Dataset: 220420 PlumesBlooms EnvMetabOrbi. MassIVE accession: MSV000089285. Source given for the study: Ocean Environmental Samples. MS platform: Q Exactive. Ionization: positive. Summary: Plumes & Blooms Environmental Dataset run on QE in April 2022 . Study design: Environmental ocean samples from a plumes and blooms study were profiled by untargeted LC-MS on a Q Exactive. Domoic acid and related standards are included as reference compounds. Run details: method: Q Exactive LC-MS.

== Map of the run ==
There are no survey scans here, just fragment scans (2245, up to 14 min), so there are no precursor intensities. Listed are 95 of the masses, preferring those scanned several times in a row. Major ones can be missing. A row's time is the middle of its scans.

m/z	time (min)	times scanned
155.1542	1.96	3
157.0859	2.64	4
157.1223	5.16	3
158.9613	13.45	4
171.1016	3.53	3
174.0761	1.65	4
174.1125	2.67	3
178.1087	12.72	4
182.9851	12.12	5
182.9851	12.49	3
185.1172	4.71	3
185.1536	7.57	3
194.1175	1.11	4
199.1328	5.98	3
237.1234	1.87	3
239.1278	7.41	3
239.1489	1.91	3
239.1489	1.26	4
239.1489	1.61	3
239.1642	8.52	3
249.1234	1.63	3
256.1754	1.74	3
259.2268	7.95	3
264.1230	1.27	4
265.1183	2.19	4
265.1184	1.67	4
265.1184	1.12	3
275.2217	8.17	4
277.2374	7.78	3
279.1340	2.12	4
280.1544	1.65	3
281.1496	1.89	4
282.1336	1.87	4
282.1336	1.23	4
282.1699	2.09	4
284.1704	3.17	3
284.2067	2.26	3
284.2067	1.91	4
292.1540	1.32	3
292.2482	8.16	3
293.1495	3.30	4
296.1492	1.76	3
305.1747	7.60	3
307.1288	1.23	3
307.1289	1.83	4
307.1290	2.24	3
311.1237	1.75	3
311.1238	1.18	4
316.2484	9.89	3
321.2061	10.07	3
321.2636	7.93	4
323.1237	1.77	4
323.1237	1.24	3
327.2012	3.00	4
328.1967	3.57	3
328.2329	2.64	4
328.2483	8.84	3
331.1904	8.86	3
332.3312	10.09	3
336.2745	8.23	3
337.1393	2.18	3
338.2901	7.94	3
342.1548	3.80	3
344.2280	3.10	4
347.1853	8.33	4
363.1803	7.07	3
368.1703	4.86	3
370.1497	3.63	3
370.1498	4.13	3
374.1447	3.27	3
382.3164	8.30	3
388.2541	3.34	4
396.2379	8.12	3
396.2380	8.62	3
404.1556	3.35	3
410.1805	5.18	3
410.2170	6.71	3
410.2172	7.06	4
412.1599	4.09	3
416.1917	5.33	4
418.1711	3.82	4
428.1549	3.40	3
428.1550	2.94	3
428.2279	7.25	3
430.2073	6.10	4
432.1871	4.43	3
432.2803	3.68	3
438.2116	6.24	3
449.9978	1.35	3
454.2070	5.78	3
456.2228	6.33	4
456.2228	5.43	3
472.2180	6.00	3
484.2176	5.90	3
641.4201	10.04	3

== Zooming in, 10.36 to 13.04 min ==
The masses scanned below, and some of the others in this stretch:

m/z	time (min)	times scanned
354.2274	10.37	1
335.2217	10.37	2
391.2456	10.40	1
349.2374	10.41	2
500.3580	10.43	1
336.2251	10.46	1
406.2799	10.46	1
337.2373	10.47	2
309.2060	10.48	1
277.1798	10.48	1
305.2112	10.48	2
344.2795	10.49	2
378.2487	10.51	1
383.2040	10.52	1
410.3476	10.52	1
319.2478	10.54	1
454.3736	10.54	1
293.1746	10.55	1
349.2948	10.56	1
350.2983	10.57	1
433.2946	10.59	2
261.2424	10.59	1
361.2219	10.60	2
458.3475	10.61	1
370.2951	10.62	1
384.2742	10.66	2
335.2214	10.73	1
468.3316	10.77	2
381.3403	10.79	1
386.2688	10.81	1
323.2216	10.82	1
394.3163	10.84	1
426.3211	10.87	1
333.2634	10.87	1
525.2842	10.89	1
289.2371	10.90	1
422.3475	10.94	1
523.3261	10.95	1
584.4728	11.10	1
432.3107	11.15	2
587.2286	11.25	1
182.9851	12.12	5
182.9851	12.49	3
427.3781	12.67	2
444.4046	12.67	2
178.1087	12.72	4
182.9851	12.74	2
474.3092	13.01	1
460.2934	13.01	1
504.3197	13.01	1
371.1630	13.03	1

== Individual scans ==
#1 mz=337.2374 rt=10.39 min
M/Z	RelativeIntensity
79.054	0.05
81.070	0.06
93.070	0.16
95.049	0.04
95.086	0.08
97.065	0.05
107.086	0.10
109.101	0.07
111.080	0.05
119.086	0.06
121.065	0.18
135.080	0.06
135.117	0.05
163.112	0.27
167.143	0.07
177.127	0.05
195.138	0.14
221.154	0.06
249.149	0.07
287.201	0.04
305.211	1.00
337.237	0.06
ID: Ion formula C20H33O4+; adduct and structure open.
Fragment ions: 79.054 = C6H7+ | 81.070 = C6H9+ | 93.070 = C7H9+ | 95.049 = C6H7O+ | 95.086 = C7H11+ | 97.065 = C6H9O+ | 107.086 = C8H11+ | 109.101 = C8H13+ | 111.080 = C7H11O+ | 119.086 = C9H11+ | 121.065 = C8H9O+ | 135.080 = C9H11O+ | 135.117 = C10H15+ | 163.112 = C11H15O+ (loss of C9H18O3) | 167.143 = C11H19O+ (loss of C9H14O3) | 177.127 = C12H17O+ (loss of C8H16O3) | 195.138 = C12H19O2+ (loss of C8H14O2) | 221.154 = C14H21O2+ (loss of C6H12O2) | 249.149 = C15H21O3+ (loss of C5H12O) | 287.201 = C19H27O2+ | 305.211 = C19H29O3+ (loss of CH4O) | 337.237 = precursor

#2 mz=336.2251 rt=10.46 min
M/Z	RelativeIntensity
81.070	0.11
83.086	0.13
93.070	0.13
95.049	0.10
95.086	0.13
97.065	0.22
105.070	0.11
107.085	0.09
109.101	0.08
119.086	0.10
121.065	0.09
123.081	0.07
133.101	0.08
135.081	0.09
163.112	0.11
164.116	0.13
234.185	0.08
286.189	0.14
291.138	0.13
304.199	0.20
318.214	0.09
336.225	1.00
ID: Ion C20H31O4+, likely [M+H]+ of C20H30O4; structure open. What was isolated is the M+1 isotope of that ion.

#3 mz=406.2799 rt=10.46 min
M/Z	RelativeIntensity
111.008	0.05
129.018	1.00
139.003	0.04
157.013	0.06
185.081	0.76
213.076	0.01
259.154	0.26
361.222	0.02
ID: Ion C20H40NO7+, likely [M+NH4]+ of C20H36O7; structure open. Likely class: Carboxylic acids and derivatives.
Fragment ions: 111.008 = C5H3O3+ | 129.018 = C5H5O4+ | 157.013 = C6H5O5+ | 185.081 = C9H13O4+ | 259.154 = C13H23O5+ (loss of C7H17NO2)
Structure candidates for C20H36O7 [M+NH4]+, most likely first: CCCCCCOC(=O)C(O)(CC(=O)OCCCC)CC(=O)OCCCC 28% | CCCCCCOC(=O)CC(O)(CC(=O)OCCCC)C(=O)OCCCC (in silico) 15% | tributyl 2-ethoxypropane-1,2,3-tricarboxylate, CCCCOC(=O)CC(CC(=O)OCCCC)(OCC)C(=O)OCCCC 4% | other 53%

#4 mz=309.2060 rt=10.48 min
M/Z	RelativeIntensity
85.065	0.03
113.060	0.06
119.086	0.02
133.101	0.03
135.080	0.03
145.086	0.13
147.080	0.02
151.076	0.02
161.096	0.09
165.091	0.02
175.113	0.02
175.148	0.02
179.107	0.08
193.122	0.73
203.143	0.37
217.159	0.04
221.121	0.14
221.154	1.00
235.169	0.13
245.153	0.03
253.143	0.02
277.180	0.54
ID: Ion formula C18H29O4+; adduct and structure open.
Fragment ions: 113.060 = C6H9O2+ (loss of C12H20O2) | 145.086 = C7H13O3+ (loss of C11H16O) | 161.096 = C11H13O+ (loss of C7H16O3) | 179.107 = C11H15O2+ (loss of C7H14O2) | 193.122 = C12H17O2+ (loss of C6H12O2) | 203.143 = C14H19O+ (loss of C4H10O3) | 221.154 = C14H21O2+ (loss of C4H8O2) | 235.169 = C15H23O2+ (loss of C3H6O2) | 277.180 = C17H25O3+ (loss of CH4O)

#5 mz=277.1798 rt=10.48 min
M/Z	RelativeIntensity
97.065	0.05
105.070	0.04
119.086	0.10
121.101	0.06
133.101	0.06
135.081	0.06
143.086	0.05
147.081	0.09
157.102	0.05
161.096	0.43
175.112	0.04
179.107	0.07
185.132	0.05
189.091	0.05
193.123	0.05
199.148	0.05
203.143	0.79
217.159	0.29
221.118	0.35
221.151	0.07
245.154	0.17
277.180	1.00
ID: Ion formula C17H25O3+; adduct and structure open.
Fragment ions: 97.065 = C6H9O+ (loss of C11H16O2) | 105.070 = C8H9+ (loss of C9H16O3) | 119.086 = C9H11+ (loss of C8H14O3) | 121.101 = C9H13+ (loss of C8H12O3) | 135.081 = C9H11O+ (loss of C8H14O2) | 143.086 = C11H11+ (loss of C6H14O3) | 147.081 = C10H11O+ (loss of C7H14O2) | 157.102 = C12H13+ (loss of C5H12O3) | 161.096 = C11H13O+ (loss of C6H12O2) | 175.112 = C12H15O+ (loss of C5H10O2) | 179.107 = C11H15O2+ (loss of C6H10O) | 185.132 = C14H17+ (loss of C3H8O3) | 189.091 = C12H13O2+ (loss of C5H12O) | 193.123 = C12H17O2+ (loss of C5H8O) | 199.148 = C15H19+ (loss of C2H6O3) | 203.143 = C14H19O+ (loss of C3H6O2) | 217.159 = C15H21O+ (loss of C2H4O2) | 221.118 = C13H17O3+ (loss of C4H8) | 245.154 = C16H21O2+ (loss of CH4O) | 277.180 = precursor

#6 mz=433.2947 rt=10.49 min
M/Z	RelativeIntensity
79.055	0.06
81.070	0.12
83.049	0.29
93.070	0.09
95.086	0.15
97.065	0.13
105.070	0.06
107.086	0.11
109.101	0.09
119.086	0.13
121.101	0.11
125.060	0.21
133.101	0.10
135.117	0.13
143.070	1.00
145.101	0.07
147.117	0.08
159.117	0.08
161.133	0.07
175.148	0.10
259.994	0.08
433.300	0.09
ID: Ion formula C26H41O5+; adduct and structure open.
Fragment ions: 79.055 = C6H7+ | 81.070 = C6H9+ | 83.049 = C5H7O+ | 93.070 = C7H9+ | 95.086 = C7H11+ | 97.065 = C6H9O+ | 105.070 = C8H9+ | 107.086 = C8H11+ | 109.101 = C8H13+ | 119.086 = C9H11+ | 121.101 = C9H13+ | 125.060 = C7H9O2+ | 135.117 = C10H15+ | 143.070 = C7H11O3+ | 145.101 = C11H13+ | 147.117 = C11H15+ | 159.117 = C12H15+ | 161.133 = C12H17+ | 175.148 = C13H19+ | 433.300 = precursor

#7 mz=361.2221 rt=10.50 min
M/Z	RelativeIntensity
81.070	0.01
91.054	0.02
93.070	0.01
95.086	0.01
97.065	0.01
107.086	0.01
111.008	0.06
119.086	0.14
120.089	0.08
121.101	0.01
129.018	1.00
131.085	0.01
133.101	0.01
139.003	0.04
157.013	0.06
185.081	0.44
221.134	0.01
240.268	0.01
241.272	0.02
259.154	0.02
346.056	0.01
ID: Tentatively Tributyl citrate, CCCCOC(=O)CC(O)(CC(=O)OCCCC)C(=O)OCCCC (C18H32O7, [M+H]+). Likely class: Carboxylic acids and derivatives.
Fragment ions: 111.008 = C5H3O3+ | 119.086 = C9H11+ | 129.018 = C5H5O4+ | 157.013 = C6H5O5+ | 185.081 = C9H13O4+ (loss of C9H20O3)
Structure candidates for C18H32O7 [M+H]+, most likely first: Tributyl citrate, CCCCOC(=O)CC(O)(CC(=O)OCCCC)C(=O)OCCCC 58% | dibutyl 2-(1-butylperoxyethenyl)-2-hydroxybutanedioate, C=C(OOCCCC)C(O)(CC(=O)OCCCC)C(=O)OCCCC 12% | tris(2-methylpropyl) 2-hydroxypropane-1,2,3-tricarboxylate, CC(C)COC(=O)CC(O)(CC(=O)OCC(C)C)C(=O)OCC(C)C 9% | CCCCOC(=O)CC(O)(CC(=O)OCC(C)C)C(=O)OCCCC 4% | CCCCOC(=O)CC(O)(CC(=O)OCC(C)C)C(=O)OCC(C)C 4% | other 13%

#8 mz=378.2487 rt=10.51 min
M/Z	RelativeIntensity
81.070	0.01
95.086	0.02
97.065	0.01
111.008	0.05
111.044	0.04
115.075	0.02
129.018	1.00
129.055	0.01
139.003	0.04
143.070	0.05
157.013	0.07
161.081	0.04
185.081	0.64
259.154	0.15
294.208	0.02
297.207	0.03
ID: Neutral formula C18H32O7 ([M+NH4]+); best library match Tributyl citrate, SMILES CCCCOC(=O)CC(O)(CC(=O)OCCCC)C(=O)OCCCC.
Fragment ions: 111.008 = C5H3O3+ | 129.018 = C5H5O4+ | 157.013 = C6H5O5+ | 185.081 = C9H13O4+ | 259.154 = C13H23O5+ (loss of C5H13NO2)

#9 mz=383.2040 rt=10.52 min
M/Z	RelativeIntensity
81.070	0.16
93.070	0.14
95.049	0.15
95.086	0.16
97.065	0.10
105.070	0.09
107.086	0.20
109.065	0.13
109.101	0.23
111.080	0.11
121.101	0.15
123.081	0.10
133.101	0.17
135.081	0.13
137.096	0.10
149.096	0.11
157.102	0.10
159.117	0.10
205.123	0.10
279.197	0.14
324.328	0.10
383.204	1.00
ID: Elutes with scan 8, and together they fit one molecule, C18H32O7, as [M+NH4]+ there and [M+Na]+ here. Tentatively Tributyl citrate, CCCCOC(=O)CC(O)(CC(=O)OCCCC)C(=O)OCCCC (C18H32O7, [M+Na]+). Another ion of the same compound would help confirm this.
Fragment ions: 81.070 = C6H9+ | 93.070 = C7H9+ | 95.049 = C6H7O+ | 95.086 = C7H11+ | 97.065 = C6H9O+ | 105.070 = C8H9+ | 107.086 = C8H11+ | 109.065 = C7H9O+ | 109.101 = C8H13+ | 111.080 = C7H11O+ | 121.101 = C9H13+ | 123.081 = C8H11O+ | 135.081 = C9H11O+ | 137.096 = C9H13O+ | 149.096 = C10H13O+ | 157.102 = C12H13+ | 159.117 = C12H15+ | 205.123 = C13H17O2+ | 383.204 = precursor

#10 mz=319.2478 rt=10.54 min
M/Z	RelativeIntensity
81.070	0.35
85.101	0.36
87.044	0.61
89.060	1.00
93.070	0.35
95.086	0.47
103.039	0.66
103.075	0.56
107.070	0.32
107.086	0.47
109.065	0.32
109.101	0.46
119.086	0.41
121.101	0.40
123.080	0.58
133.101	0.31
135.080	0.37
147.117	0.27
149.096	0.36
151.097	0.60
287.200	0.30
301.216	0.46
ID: Best ion formula, uncertain: C17H35O5+. Another ion of the same compound would help confirm this.
Fragment ions: 81.070 = C6H9+ | 85.101 = C6H13+ | 87.044 = C4H7O2+ | 93.070 = C7H9+ | 95.086 = C7H11+ | 103.039 = C4H7O3+ | 103.075 = C5H11O2+ | 107.070 = C4H11O3+ | 107.086 = C8H11+ | 109.065 = C7H9O+ | 109.101 = C8H13+ | 119.086 = C9H11+ | 121.101 = C9H13+ | 123.080 = C8H11O+ | 135.080 = C9H11O+ | 147.117 = C11H15+ | 149.096 = C10H13O+ | 151.097 = C6H15O4+ (loss of C11H20O)

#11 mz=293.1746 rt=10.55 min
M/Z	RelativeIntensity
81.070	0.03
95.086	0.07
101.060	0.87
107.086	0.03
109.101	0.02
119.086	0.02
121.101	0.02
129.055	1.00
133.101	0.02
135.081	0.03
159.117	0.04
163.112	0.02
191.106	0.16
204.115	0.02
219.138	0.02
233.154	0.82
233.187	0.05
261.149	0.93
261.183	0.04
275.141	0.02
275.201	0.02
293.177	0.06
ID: Ion C17H25O4+, likely [M+H]+ of C17H24O4; structure open.
Fragment ions: 95.086 = C7H11+ (loss of C10H14O4) | 101.060 = C5H9O2+ (loss of C12H16O2) | 129.055 = C6H9O3+ (loss of C11H16O) | 191.106 = C12H15O2+ (loss of C5H10O2) | 233.154 = C15H21O2+ (loss of C2H4O2) | 261.149 = C16H21O3+ (loss of CH4O) | 293.177 = precursor
Structure candidates for C17H24O4 [M+H]+, most likely first: COC(=O)CCCC(=O)c1cc(C(C)C)c(OC)cc1C 11% | methyl 5-(4-ethoxy-2,3,6-trimethylphenyl)-5-oxopentanoate, CCOc1cc(C)c(C(=O)CCCC(=O)OC)c(C)c1C 6% | other 83%

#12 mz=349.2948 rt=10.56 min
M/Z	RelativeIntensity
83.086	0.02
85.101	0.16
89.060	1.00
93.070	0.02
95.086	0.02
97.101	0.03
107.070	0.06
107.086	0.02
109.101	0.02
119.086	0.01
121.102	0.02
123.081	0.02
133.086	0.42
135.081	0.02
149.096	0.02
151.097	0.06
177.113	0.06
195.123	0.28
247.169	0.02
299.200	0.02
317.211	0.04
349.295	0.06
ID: Ion C19H41O5+, likely [M+H]+ of C19H40O5; structure open. Likely class: Organooxygen compounds.
Fragment ions: 85.101 = C6H13+ | 107.070 = C4H11O3+ | 151.097 = C6H15O4+ (loss of C13H26O) | 195.123 = C8H19O5+ (loss of C11H22) | 349.295 = precursor
Structure candidates for C19H40O5 [M+H]+, most likely first: 2-[2-[2-(2-undecoxyethoxy)ethoxy]ethoxy]ethanol, CCCCCCCCCCCOCCOCCOCCOCCO 43% | 2-[2-[2-[2-(3-methyldecoxy)ethoxy]ethoxy]ethoxy]ethanol, CCCCCCCC(C)CCOCCOCCOCCOCCO 6% | 2-[2-[2-[2-(2-methyldecoxy)ethoxy]ethoxy]ethoxy]ethanol, CCCCCCCCC(C)COCCOCCOCCOCCO 5% | 2-[2-[2-[2-(9-methyldecoxy)ethoxy]ethoxy]ethoxy]ethanol, CC(C)CCCCCCCCOCCOCCOCCOCCO 4% | 2-[2-[2-[2-(4-methyldecoxy)ethoxy]ethoxy]ethoxy]ethanol, CCCCCCC(C)CCCOCCOCCOCCOCCO 3% | other 39%

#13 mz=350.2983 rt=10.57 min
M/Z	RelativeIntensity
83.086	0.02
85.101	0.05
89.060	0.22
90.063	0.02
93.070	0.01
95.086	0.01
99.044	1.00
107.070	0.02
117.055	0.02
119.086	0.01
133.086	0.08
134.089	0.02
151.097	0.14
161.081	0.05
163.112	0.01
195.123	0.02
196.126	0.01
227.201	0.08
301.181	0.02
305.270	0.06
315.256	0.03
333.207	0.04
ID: Ion C19H41O5+, likely [M+H]+ of C19H40O5; structure open. What was isolated is the M+1 isotope of that ion.

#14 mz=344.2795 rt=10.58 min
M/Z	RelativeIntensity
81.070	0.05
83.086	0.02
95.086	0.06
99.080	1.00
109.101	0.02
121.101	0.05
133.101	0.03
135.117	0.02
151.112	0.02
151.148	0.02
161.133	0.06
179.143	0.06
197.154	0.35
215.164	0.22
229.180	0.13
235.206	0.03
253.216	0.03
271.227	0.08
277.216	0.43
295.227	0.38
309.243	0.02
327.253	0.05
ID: Ion formula C19H38NO4+; adduct and structure open.
Fragment ions: 81.070 = C6H9+ | 95.086 = C7H11+ | 99.080 = C6H11O+ | 121.101 = C9H13+ | 161.133 = C12H17+ | 179.143 = C12H19O+ | 197.154 = C12H21O2+ (loss of C7H17NO2) | 215.164 = C12H23O3+ (loss of C7H15NO) | 229.180 = C13H25O3+ (loss of C6H13NO) | 271.227 = C16H31O3+ (loss of C3H7NO) | 277.216 = C18H29O2+ | 295.227 = C18H31O3+ | 327.253 = C19H35O4+ (loss of NH3)

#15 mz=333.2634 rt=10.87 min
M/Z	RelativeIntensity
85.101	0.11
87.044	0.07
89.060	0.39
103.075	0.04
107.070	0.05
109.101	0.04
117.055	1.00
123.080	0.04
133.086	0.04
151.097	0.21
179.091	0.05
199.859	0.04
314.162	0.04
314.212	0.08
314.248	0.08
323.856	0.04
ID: Ion C18H37O5+, likely [M+H]+ of C18H36O5; structure open.
Fragment ions: 85.101 = C6H13+ | 87.044 = C4H7O2+ | 103.075 = C5H11O2+ | 107.070 = C4H11O3+ | 109.101 = C8H13+ | 117.055 = C5H9O3+ | 151.097 = C6H15O4+ (loss of C12H22O) | 179.091 = C7H15O5+ (loss of C11H22)

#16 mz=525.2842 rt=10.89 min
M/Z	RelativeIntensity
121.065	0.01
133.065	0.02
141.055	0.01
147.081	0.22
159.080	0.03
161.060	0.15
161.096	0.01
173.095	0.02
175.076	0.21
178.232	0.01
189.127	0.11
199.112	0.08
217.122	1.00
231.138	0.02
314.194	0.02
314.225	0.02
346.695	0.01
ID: Candidate ion formulas, none certain: C31H41O7+ 0.85; C23H45N2O9S+ 0.14. If C31H41O7+: fragment formulas: 217.122 C14H17O2+, 199.112 C14H15O+, 189.127 C13H17O+, 175.076 C11H11O2+, 161.060 C10H9O2+, 147.081 C10H11O+. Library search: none.

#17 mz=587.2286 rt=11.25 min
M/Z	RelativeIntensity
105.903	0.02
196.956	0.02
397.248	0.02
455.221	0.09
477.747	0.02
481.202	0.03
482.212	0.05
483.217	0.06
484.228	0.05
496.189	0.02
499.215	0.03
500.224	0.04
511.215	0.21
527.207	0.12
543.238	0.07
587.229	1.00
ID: Ion C35H31N4O5+, likely [M+H]+ of C35H30N4O5; structure open.

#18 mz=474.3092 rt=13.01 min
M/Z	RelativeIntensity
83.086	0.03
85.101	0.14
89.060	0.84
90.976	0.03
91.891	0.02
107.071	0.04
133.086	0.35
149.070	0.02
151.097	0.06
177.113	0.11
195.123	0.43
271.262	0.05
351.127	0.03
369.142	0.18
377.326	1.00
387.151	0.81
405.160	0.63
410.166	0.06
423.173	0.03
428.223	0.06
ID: Tentatively CCCCCCCCCCCCCOCCOCCOCCOCCOS(=O)(=O)O or a related isomer (C21H44O8S, [M+NH4]+).
Fragment ions: 85.101 = C6H13+ | 89.060 = C4H9O2+ | 107.071 = C4H11O3+ | 151.097 = C6H15O4+ | 177.113 = C8H17O4+ | 195.123 = C8H19O5+ | 377.326 = C21H45O5+ (loss of H3NO3S)

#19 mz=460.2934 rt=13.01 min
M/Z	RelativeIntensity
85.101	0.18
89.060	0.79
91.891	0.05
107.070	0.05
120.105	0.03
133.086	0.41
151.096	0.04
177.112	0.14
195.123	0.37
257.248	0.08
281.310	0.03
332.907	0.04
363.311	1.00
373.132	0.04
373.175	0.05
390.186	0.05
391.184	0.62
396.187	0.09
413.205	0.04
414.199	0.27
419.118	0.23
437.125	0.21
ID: [M+NH4]+ of C20H42O8S; probably CCCCCCCCCCCCOCCOCCOCCOCCOS(=O)(=O)O or a near isomer. Likely class: Organic sulfuric acids and derivatives. A better scan would help confirm this.
Fragment ions: 85.101 = C6H13+ | 89.060 = C4H9O2+ | 107.070 = C4H11O3+ | 151.096 = C6H15O4+ | 177.112 = C8H17O4+ | 195.123 = C8H19O5+ | 257.248 = C16H33O2+ | 363.311 = C20H43O5+ (loss of H3NO3S)

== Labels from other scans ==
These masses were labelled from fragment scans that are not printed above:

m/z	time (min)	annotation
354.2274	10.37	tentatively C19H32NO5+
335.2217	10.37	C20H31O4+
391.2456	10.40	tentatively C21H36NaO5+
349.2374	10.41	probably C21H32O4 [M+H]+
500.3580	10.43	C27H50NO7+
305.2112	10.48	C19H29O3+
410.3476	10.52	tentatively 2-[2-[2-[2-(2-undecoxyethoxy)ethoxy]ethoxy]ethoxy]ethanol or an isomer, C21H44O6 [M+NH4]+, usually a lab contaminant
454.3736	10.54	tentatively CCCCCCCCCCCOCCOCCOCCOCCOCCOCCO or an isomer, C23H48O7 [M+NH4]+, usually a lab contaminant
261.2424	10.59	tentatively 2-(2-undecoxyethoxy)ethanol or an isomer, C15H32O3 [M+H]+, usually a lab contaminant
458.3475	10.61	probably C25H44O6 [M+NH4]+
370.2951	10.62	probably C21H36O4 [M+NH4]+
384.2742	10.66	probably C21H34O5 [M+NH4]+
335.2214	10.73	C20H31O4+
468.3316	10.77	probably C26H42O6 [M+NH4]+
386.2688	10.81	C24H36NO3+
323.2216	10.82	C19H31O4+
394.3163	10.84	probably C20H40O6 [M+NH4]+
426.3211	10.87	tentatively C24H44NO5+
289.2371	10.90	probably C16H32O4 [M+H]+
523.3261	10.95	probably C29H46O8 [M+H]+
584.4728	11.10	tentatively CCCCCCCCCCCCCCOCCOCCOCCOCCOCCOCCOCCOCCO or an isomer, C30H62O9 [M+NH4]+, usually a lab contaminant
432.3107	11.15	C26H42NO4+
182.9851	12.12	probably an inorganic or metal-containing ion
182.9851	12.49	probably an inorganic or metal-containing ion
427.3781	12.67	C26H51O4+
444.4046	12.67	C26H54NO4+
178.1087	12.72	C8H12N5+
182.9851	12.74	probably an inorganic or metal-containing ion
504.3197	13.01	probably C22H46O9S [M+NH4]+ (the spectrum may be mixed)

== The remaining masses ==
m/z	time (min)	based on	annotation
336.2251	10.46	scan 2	perhaps an isotope peak of C20H31O4+
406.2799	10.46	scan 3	probably C20H36O7 [M+NH4]+
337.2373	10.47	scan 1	C20H33O4+
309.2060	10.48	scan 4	C18H29O4+
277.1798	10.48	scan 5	C17H25O3+
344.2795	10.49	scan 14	C19H38NO4+
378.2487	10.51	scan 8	putatively Tributyl citrate, C18H32O7 [M+NH4]+, usually a lab contaminant
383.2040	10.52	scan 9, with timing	probably [M+Na]+ of the molecule that gives 378.2487 (putatively Tributyl citrate), usually a lab contaminant
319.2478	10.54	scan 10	tentatively C17H35O5+
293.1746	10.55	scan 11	probably C17H24O4 [M+H]+
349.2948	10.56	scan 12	probably C19H40O5 [M+H]+
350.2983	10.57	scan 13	perhaps an isotope peak of C19H41O5+
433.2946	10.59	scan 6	C26H41O5+
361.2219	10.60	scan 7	tentatively Tributyl citrate, C18H32O7 [M+H]+, usually a lab contaminant
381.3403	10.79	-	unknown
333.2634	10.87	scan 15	probably C18H36O5 [M+H]+
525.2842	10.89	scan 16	unknown
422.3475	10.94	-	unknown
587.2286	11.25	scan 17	probably C35H30N4O5 [M+H]+
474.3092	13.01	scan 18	tentatively CCCCCCCCCCCCCOCCOCCOCCOCCOS(=O)(=O)O or an isomer, C21H44O8S [M+NH4]+, usually a lab contaminant
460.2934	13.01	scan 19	likely CCCCCCCCCCCCOCCOCCOCCOCCOS(=O)(=O)O or an isomer, C20H42O8S [M+NH4]+, usually a lab contaminant
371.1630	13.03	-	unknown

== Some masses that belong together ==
- At 10.51 min, 2 masses probably come from one molecule, putatively Tributyl citrate (C18H32O7), usually a lab contaminant: 378.2487 [M+NH4]+ and 383.2040 [M+Na]+.